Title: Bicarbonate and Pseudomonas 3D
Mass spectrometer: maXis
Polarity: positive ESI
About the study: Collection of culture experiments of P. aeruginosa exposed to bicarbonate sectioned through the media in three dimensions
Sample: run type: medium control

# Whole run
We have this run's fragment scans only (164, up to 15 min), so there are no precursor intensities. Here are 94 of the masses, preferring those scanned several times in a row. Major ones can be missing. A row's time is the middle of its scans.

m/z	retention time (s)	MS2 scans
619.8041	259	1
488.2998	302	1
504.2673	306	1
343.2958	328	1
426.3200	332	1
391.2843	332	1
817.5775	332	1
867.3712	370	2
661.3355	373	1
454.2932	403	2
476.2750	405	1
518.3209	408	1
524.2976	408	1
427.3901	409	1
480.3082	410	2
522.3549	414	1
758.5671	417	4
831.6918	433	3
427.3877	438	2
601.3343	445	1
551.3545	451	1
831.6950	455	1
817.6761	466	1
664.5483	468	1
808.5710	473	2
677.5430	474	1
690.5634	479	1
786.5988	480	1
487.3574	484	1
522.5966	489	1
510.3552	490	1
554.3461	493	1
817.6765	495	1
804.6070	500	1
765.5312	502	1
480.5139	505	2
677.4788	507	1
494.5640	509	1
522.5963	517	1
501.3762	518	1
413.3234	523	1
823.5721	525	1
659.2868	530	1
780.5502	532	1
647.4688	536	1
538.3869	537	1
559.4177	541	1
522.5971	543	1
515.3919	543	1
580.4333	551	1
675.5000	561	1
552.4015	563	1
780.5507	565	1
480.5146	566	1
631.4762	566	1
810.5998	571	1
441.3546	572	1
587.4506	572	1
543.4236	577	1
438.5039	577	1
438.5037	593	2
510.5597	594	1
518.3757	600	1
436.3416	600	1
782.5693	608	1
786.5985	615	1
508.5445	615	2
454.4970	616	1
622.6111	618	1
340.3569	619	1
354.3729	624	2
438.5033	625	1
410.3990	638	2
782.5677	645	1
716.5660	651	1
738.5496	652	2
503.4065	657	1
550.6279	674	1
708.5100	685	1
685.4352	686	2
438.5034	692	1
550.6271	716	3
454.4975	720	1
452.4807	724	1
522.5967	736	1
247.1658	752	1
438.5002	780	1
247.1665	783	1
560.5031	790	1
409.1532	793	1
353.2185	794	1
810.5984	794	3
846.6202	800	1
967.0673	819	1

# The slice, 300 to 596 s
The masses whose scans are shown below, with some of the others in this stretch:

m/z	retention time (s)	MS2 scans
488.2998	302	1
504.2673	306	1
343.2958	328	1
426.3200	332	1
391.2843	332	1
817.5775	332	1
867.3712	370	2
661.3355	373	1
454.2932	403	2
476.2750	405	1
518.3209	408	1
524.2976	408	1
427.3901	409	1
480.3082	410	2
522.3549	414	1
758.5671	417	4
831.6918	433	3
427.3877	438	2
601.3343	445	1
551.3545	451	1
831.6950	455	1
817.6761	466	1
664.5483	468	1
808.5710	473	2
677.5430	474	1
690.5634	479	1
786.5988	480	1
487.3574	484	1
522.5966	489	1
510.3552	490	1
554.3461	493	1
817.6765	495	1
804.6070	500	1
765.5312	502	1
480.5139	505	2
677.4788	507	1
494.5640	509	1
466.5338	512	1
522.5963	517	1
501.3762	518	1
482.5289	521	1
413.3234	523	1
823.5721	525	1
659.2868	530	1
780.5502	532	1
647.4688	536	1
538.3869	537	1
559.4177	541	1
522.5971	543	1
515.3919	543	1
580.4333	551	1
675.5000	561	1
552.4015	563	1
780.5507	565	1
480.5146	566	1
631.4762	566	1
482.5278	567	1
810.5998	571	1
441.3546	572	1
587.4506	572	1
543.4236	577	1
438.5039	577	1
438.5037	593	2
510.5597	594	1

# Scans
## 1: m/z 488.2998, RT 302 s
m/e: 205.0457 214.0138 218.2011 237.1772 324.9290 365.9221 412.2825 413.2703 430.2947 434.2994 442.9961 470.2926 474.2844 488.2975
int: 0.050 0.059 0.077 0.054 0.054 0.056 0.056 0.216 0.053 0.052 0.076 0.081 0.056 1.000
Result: Tentative composition C26H43NNaO6+. A better scan would help confirm this.

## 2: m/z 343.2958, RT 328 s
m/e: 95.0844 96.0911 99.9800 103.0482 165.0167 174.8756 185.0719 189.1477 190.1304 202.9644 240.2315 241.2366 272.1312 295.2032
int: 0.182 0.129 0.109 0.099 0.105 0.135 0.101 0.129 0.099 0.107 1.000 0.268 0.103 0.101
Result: Tentative composition C19H39N2O3+. Class: Carboxylic acids and derivatives.
Peak formulas, by exact mass:
  240.2315: C15H30NO+ (C4H9NO2 lost)
  189.1477: C10H21O3+ (C9H18N2 lost)
  95.0844: C7H11+

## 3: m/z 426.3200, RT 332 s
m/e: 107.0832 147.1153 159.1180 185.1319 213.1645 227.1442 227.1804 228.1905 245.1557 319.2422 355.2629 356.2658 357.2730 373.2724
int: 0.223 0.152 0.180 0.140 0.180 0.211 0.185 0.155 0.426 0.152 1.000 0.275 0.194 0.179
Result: [M+NH4]+ of C24H40O5; probably cholic acid, CC(CCC(=O)O)C1CCC2C3C(O)CC4CC(O)CCC4(C)C3CC(O)C12C or a near isomer.

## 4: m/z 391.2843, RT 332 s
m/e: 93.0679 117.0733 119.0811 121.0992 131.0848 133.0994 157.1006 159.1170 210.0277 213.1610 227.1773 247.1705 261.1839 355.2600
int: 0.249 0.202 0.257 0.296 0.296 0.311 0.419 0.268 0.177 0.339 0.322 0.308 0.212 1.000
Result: Ion formula C24H39O4+; adduct and structure open.

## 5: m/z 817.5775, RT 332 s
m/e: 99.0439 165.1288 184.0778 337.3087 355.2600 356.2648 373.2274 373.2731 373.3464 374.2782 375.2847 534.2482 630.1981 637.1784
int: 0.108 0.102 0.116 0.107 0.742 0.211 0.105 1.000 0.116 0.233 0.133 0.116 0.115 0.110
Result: Elutes with scan 3, and together they fit one molecule, C24H40O5, as [M+NH4]+ there and [2M+H]+ here. So this ion is probably C48H81O10+.
Peak formulas, by exact mass:
  373.3464: C26H45O+
  373.2731: C24H37O3+
  355.2600: C24H35O2+
  337.3087: C22H41O2+
  99.0439: C5H7O2+

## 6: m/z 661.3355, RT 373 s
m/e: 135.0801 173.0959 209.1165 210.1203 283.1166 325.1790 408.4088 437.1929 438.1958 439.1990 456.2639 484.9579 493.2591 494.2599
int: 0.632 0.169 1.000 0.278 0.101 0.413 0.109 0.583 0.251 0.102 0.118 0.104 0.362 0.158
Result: Tentative composition C39H49O9+. Class: Benzene and substituted derivatives.
Peak formulas, by exact mass:
  493.2591: C30H37O6+ (C9H12O3 lost)
  456.2639: C31H36O3+•
  437.1929: C26H29O6+
  325.1790: C21H25O3+
  283.1166: C14H19O6+
  209.1165: C12H17O3+
  173.0959: C12H13O+
  135.0801: C9H11O+
Possible structures for C39H48O9 [M+H]+ (probability):
  CC(C)(c1ccc(OCC(O)CO)cc1)c1ccc(OCC(O)COc2ccc(C(C)(C)c3ccc(OCC(O)CO)cc3)cc2)cc1, p=0.45
  COC(O)COc1ccc(C(C)(C)c2ccc(OCC(O)COc3ccc(C(C)(C)c4ccc(OCC(O)OC)cc4)cc3)cc2)cc1, p=0.05
  none of these, p=0.50

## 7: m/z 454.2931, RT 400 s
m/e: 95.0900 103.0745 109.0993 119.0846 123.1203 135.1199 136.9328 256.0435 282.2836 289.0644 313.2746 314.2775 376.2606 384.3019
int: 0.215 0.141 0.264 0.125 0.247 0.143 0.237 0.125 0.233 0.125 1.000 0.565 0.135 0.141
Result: lysophosphatidylethanolamine; LPE 16:0; C21H44NO7P; [M+H]+. The spectrum gives chain length, not branching or attachment site.
Peak formulas, by exact mass:
  376.2606: C19H39NO4P+ (C2H6O3 lost)
  313.2746: C19H37O3+ (C2H8NO4P lost)
  119.0846: C9H11+
  103.0745: C5H11O2+

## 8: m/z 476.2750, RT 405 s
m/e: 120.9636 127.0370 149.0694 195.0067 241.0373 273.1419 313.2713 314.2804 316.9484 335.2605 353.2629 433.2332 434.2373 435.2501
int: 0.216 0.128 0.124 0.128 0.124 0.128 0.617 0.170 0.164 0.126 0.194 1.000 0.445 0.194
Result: Appears at about the same time as scan 7, and together they fit one molecule, C21H44NO7P, as [M+H]+ there and [M+Na]+ here. Probably LPE 16:0, C21H44NO7P, as [M+Na]+.
Peak formulas, by exact mass:
  433.2332: C19H39NaO7P+ (C2H5N lost)
  353.2629: C19H38NaO4+ (C2H6NO3P lost)
  313.2713: C19H37O3+ (C2H7NNaO4P lost)
  127.0370: C4H8NaO3+

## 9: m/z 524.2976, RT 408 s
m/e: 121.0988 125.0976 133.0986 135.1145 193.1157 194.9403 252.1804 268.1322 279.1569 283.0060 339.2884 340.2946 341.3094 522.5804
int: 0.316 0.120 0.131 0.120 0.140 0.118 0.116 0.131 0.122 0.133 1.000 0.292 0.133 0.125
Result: A weak lead: LPS 18:1, C24H46NO9P, [M+H]+.

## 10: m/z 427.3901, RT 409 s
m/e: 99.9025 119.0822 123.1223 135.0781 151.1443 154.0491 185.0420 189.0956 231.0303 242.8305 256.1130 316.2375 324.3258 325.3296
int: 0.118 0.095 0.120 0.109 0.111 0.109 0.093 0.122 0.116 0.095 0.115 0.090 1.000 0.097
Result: Tentative composition C25H51N2O3+.
Peak formulas, by exact mass:
  324.3258: C21H42NO+ (C4H9NO2 lost)
  119.0822: C4H11N2O2+
Possible structures for C25H50N2O3 [M+H]+ (probability):
  carboxymethyl-dimethyl-[3-(octadecanoylamino)propyl]azanium, CCCCCCCCCCCCCCCCCC(=O)NCCC[N+](C)(C)CC(=O)[O-], p=0.38
  none of these, p=0.62

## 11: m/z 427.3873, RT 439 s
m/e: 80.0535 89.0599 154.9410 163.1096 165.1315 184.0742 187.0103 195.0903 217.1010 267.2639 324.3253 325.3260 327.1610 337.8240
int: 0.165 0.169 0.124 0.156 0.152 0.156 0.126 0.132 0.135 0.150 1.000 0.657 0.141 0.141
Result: Tentative composition C25H51N2O3+. A better scan would help confirm this. Much of the strong signal is not assigned to this ion.

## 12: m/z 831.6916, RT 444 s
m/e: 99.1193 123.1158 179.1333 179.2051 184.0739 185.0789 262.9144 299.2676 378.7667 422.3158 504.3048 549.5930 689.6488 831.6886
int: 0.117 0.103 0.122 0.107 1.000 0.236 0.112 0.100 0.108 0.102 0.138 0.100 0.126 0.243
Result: Tentative composition C47H96N2O7P+. A better scan would help confirm this.
Peak formulas, by exact mass:
  831.6886: precursor
  549.5930: C38H77O+
  299.2676: C17H35N2O2+
  123.1158: C9H15+

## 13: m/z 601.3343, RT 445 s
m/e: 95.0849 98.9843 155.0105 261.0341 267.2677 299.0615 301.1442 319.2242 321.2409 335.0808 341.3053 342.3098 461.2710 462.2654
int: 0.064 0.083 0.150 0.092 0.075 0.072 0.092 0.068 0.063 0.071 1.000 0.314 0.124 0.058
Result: Probably LPI 18:0, C27H53O12P, as [M+H]+.
Peak formulas, by exact mass:
  461.2710: C23H41O9+
  341.3053: C21H41O3+
  321.2409: C20H33O3+
  319.2242: C20H31O3+
  301.1442: C18H21O4+
  267.2677: C18H35O+
  155.0105: C3H8O5P+
  98.9843: H4O4P+
  95.0849: C7H11+

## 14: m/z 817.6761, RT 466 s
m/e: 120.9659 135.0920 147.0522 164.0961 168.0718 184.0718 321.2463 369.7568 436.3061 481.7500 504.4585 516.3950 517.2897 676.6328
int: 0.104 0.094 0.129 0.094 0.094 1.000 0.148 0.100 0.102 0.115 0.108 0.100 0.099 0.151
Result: Probably PC O-38:2, C46H90NO7P, as [M+NH4]+. A better scan would help confirm this.
Peak formulas, by exact mass:
  676.6328: C40H87NO4P+ (C6H7NO3 lost)

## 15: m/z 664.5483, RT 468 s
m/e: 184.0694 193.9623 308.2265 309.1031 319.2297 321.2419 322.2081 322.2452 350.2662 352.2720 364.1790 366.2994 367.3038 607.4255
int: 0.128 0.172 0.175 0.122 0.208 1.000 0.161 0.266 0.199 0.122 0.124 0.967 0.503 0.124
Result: Tentative composition C40H74NO6+. A better scan would help confirm this.

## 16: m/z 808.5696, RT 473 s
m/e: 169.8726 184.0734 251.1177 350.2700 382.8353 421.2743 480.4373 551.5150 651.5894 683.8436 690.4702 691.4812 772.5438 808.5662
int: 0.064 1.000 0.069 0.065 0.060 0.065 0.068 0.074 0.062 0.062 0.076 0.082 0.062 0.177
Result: Likely formula C42H82NO11P ([M+H]+, ion C42H83NO11P+). Class: Glycerophospholipids.
Peak formulas, by exact mass:
  808.5662: precursor
  772.5438: C42H79NO9P+ (2 H2O lost)
  690.4702: C36H69NO9P+ (C6H14O2 lost)
  651.5894: C41H79O5+ (CH4NO6P lost)
  551.5150: C39H67O+
  480.4373: C30H58NO3+
  421.2743: C28H37O3+
  350.2700: C21H36NO3+
Possible structures (probability):
  CCCCCCCCCCCCCCCC(=O)OCC(COP(=O)([O-])OCC[N+](C)(C)C)OC(=O)CCCCCCCC1OOC(CCCCCCCC)O1 as [M+H]+, p=0.39
  CCCCCCCCCCCCCCCC(=O)OCC(COP(=O)(O)OCC[N+](C)(C)C)OC(=O)CCCCCCCC1OOOC1CCCCCCCC as [M]+, p=0.07
  none of these, p=0.54

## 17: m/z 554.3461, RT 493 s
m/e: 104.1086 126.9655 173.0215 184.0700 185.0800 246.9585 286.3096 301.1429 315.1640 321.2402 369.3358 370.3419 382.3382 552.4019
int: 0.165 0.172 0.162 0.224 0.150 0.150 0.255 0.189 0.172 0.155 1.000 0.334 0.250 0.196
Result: Tentative composition C26H53NO9P+.

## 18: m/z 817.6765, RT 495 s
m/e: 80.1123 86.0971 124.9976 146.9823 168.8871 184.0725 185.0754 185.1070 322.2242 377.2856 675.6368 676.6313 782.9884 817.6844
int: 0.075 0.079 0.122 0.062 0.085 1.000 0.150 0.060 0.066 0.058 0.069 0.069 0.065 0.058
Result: Tentative composition C46H94N2O7P+.
Peak formulas, by exact mass:
  817.6844: precursor
  676.6313: C40H87NO4P+ (C6H7NO3 lost)
  377.2856: C27H37O+
  185.1070: C12H13N2+
  124.9976: C4HN2O3+
  86.0971: C5H12N+

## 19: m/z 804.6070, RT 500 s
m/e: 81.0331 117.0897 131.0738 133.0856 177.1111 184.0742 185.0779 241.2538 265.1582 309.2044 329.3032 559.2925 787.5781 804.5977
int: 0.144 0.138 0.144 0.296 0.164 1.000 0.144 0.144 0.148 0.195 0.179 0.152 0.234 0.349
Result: A weak lead: PC 36:1;O, C44H86NO9P, [M+H]+. A better scan would help confirm this.
Peak formulas, by exact mass:
  787.5781: C44H84O9P+ (NH3 lost)
  329.3032: C20H41O3+
  309.2044: C18H29O4+
  265.1582: C19H21O+
  241.2538: C16H33O+
  131.0738: C9H9N+•
  117.0897: C6H13O2+
  81.0331: C5H5O+

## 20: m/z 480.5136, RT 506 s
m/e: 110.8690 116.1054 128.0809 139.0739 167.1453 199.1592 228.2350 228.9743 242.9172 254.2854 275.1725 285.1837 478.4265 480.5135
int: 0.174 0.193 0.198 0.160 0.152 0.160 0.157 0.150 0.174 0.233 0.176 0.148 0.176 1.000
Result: Tentative composition C32H66NO+. Much of the strong signal is not assigned to this ion.

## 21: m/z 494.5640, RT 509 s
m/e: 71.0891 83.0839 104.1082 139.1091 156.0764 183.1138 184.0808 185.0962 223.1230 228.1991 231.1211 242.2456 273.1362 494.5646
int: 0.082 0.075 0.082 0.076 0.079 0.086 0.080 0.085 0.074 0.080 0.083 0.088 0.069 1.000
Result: Tentative composition C34H72N+. A better scan would help confirm this.

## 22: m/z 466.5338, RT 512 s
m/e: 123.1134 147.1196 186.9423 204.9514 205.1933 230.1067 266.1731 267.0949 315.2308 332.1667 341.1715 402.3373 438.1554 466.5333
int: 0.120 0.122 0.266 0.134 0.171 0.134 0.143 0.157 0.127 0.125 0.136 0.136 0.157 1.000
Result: Tentative composition C32H68N+. Much of the strong signal is not assigned to this ion.

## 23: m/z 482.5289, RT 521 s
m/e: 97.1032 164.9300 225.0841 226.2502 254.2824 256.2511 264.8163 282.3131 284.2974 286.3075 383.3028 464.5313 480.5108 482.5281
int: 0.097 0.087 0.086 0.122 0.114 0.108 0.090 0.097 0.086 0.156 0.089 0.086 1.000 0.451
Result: Ranked ion formulas (unconfirmed): C32H68NO+, score 0.17. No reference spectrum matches.

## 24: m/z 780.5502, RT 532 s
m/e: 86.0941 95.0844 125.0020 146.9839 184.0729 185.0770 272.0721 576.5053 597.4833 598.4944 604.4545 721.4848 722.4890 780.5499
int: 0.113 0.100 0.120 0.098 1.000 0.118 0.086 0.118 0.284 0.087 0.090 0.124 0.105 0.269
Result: Probably PC 36:5, C44H78NO8P, as [M+H]+.
Peak formulas, by exact mass:
  780.5499: precursor
  722.4890: C41H71O8P+•
  721.4848: C41H70O8P+ (C3H9N lost)
  272.0721: C18H10NO2+
  146.9839: C4H4O4P+
  95.0844: C7H11+

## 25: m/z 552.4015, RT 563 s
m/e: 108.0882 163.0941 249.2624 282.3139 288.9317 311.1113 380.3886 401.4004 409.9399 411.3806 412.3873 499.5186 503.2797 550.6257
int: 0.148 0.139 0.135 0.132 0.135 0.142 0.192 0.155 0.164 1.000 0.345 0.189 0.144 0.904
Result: Tentative composition C28H59NO7P+. Much of the strong signal is not assigned to this ion.

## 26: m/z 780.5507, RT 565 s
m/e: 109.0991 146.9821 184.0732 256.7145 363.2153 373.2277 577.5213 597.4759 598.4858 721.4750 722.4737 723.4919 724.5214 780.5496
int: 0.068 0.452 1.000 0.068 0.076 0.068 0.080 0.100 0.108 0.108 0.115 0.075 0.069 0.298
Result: Likely formula C44H78NO8P ([M+H]+, ion C44H79NO8P+). Class: Glycerophospholipids.
Peak formulas, by exact mass:
  780.5496: precursor
  724.5214: C41H75NO7P+ (C3H4O lost)
  723.4919: C41H72O8P+ (C3H7N lost)
  722.4737: C40H69NO8P+ (C4H10 lost)
  721.4750: C41H70O8P+ (C3H9N lost)
  363.2153: C21H31O5+

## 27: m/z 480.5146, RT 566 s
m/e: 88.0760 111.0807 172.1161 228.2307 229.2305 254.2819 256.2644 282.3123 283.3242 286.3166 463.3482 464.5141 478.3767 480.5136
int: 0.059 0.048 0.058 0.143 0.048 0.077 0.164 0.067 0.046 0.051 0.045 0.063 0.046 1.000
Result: Tentative composition C32H66NO+.

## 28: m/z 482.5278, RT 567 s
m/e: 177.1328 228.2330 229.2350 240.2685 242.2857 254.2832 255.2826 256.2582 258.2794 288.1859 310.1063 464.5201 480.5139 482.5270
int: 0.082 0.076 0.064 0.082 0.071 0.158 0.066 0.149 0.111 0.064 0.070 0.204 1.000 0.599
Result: Ion formula C32H68NO+; adduct and structure open. A better scan would help confirm this.

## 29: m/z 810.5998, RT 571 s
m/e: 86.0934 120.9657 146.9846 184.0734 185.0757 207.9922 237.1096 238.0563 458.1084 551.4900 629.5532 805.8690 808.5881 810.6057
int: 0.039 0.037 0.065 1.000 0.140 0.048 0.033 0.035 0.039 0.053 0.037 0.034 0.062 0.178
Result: Probably PC 38:4, C46H84NO8P, as [M+H]+.
Peak formulas, by exact mass:
  810.6057: precursor
  146.9846: C4H4O4P+

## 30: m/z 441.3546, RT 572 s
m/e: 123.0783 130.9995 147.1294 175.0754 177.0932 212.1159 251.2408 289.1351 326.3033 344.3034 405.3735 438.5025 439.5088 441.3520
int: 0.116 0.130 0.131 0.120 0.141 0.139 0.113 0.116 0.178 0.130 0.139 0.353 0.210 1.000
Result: No formula scored well. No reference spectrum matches.

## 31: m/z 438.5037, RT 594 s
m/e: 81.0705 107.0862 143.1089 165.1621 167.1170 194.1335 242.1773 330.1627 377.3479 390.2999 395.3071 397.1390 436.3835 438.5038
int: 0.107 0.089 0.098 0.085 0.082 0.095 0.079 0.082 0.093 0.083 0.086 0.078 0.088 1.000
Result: Tentative composition C30H64N+.

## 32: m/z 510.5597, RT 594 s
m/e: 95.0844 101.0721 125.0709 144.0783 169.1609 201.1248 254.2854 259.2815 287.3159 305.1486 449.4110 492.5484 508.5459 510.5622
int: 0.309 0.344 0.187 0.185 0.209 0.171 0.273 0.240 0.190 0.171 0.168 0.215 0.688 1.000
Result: Tentative composition C34H72NO+. A better scan would help confirm this. Much of the strong signal is not assigned to this ion.

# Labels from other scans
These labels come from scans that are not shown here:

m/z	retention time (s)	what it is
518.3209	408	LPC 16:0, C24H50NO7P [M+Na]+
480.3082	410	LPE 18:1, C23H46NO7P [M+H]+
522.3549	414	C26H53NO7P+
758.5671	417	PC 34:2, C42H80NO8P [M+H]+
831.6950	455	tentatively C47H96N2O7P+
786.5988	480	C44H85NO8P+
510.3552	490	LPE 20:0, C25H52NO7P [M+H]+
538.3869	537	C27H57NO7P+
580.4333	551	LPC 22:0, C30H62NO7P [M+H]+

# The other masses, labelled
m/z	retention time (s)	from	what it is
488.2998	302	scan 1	tentatively C26H43NNaO6+
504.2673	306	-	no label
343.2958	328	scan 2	tentatively C19H39N2O3+
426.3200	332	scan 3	likely cholic acid or an isomer, C24H40O5 [M+NH4]+
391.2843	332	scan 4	probably C24H39O4+
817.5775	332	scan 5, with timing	probably [2M+H]+ of the molecule that gives 426.3200 (likely cholic acid or an isomer)
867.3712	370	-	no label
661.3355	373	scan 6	tentatively C39H49O9+
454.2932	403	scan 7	LPE 16:0, C21H44NO7P [M+H]+
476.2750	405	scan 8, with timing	probably [M+Na]+ of the molecule that gives 454.2932 (LPE 16:0)
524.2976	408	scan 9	tentatively LPS 18:1, C24H46NO9P [M+H]+
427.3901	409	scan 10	tentatively C25H51N2O3+
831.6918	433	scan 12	tentatively C47H96N2O7P+
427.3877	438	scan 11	tentatively C25H51N2O3+ (the spectrum may be mixed)
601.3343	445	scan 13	likely LPI 18:0, C27H53O12P [M+H]+
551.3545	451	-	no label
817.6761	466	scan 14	likely PC O-38:2, C46H90NO7P [M+NH4]+
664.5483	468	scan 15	tentatively C40H74NO6+
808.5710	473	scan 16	probably C42H82NO11P [M+H]+
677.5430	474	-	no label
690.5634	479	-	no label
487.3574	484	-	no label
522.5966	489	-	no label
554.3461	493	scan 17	tentatively C26H53NO9P+
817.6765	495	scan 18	tentatively C46H94N2O7P+
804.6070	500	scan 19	tentatively PC 36:1;O, C44H86NO9P [M+H]+
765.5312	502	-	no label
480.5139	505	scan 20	tentatively C32H66NO+ (the spectrum may be mixed)
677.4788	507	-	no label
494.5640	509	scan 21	tentatively C34H72N+
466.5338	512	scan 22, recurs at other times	tentatively C32H68N+ (the spectrum may be mixed) (perhaps background, or a peak's tail)
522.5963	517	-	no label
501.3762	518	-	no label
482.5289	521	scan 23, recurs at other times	no label (perhaps background, or a peak's tail)
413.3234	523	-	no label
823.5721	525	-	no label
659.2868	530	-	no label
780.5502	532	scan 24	likely PC 36:5, C44H78NO8P [M+H]+
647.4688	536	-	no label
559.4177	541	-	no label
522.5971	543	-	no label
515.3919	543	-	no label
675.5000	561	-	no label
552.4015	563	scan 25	tentatively C28H59NO7P+ (the spectrum may be mixed)
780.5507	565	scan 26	probably C44H78NO8P [M+H]+
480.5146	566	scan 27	tentatively C32H66NO+
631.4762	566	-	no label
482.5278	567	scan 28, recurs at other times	probably C32H68NO+ (perhaps background, or a peak's tail)
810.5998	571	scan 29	likely PC 38:4, C46H84NO8P [M+H]+
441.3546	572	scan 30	no label
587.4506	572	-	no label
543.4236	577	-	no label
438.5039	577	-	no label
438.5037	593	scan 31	tentatively C30H64N+
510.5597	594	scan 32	tentatively C34H72NO+ (the spectrum may be mixed)

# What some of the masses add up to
- At 332 s, 2 masses probably come from one molecule, likely cholic acid or an isomer (C24H40O5): 426.3200 [M+NH4]+ and 817.5775 [2M+H]+.
- At 403 s, 2 masses probably come from one molecule, LPE 16:0 (C21H44NO7P): 454.2932 [M+H]+ and 476.2750 [M+Na]+.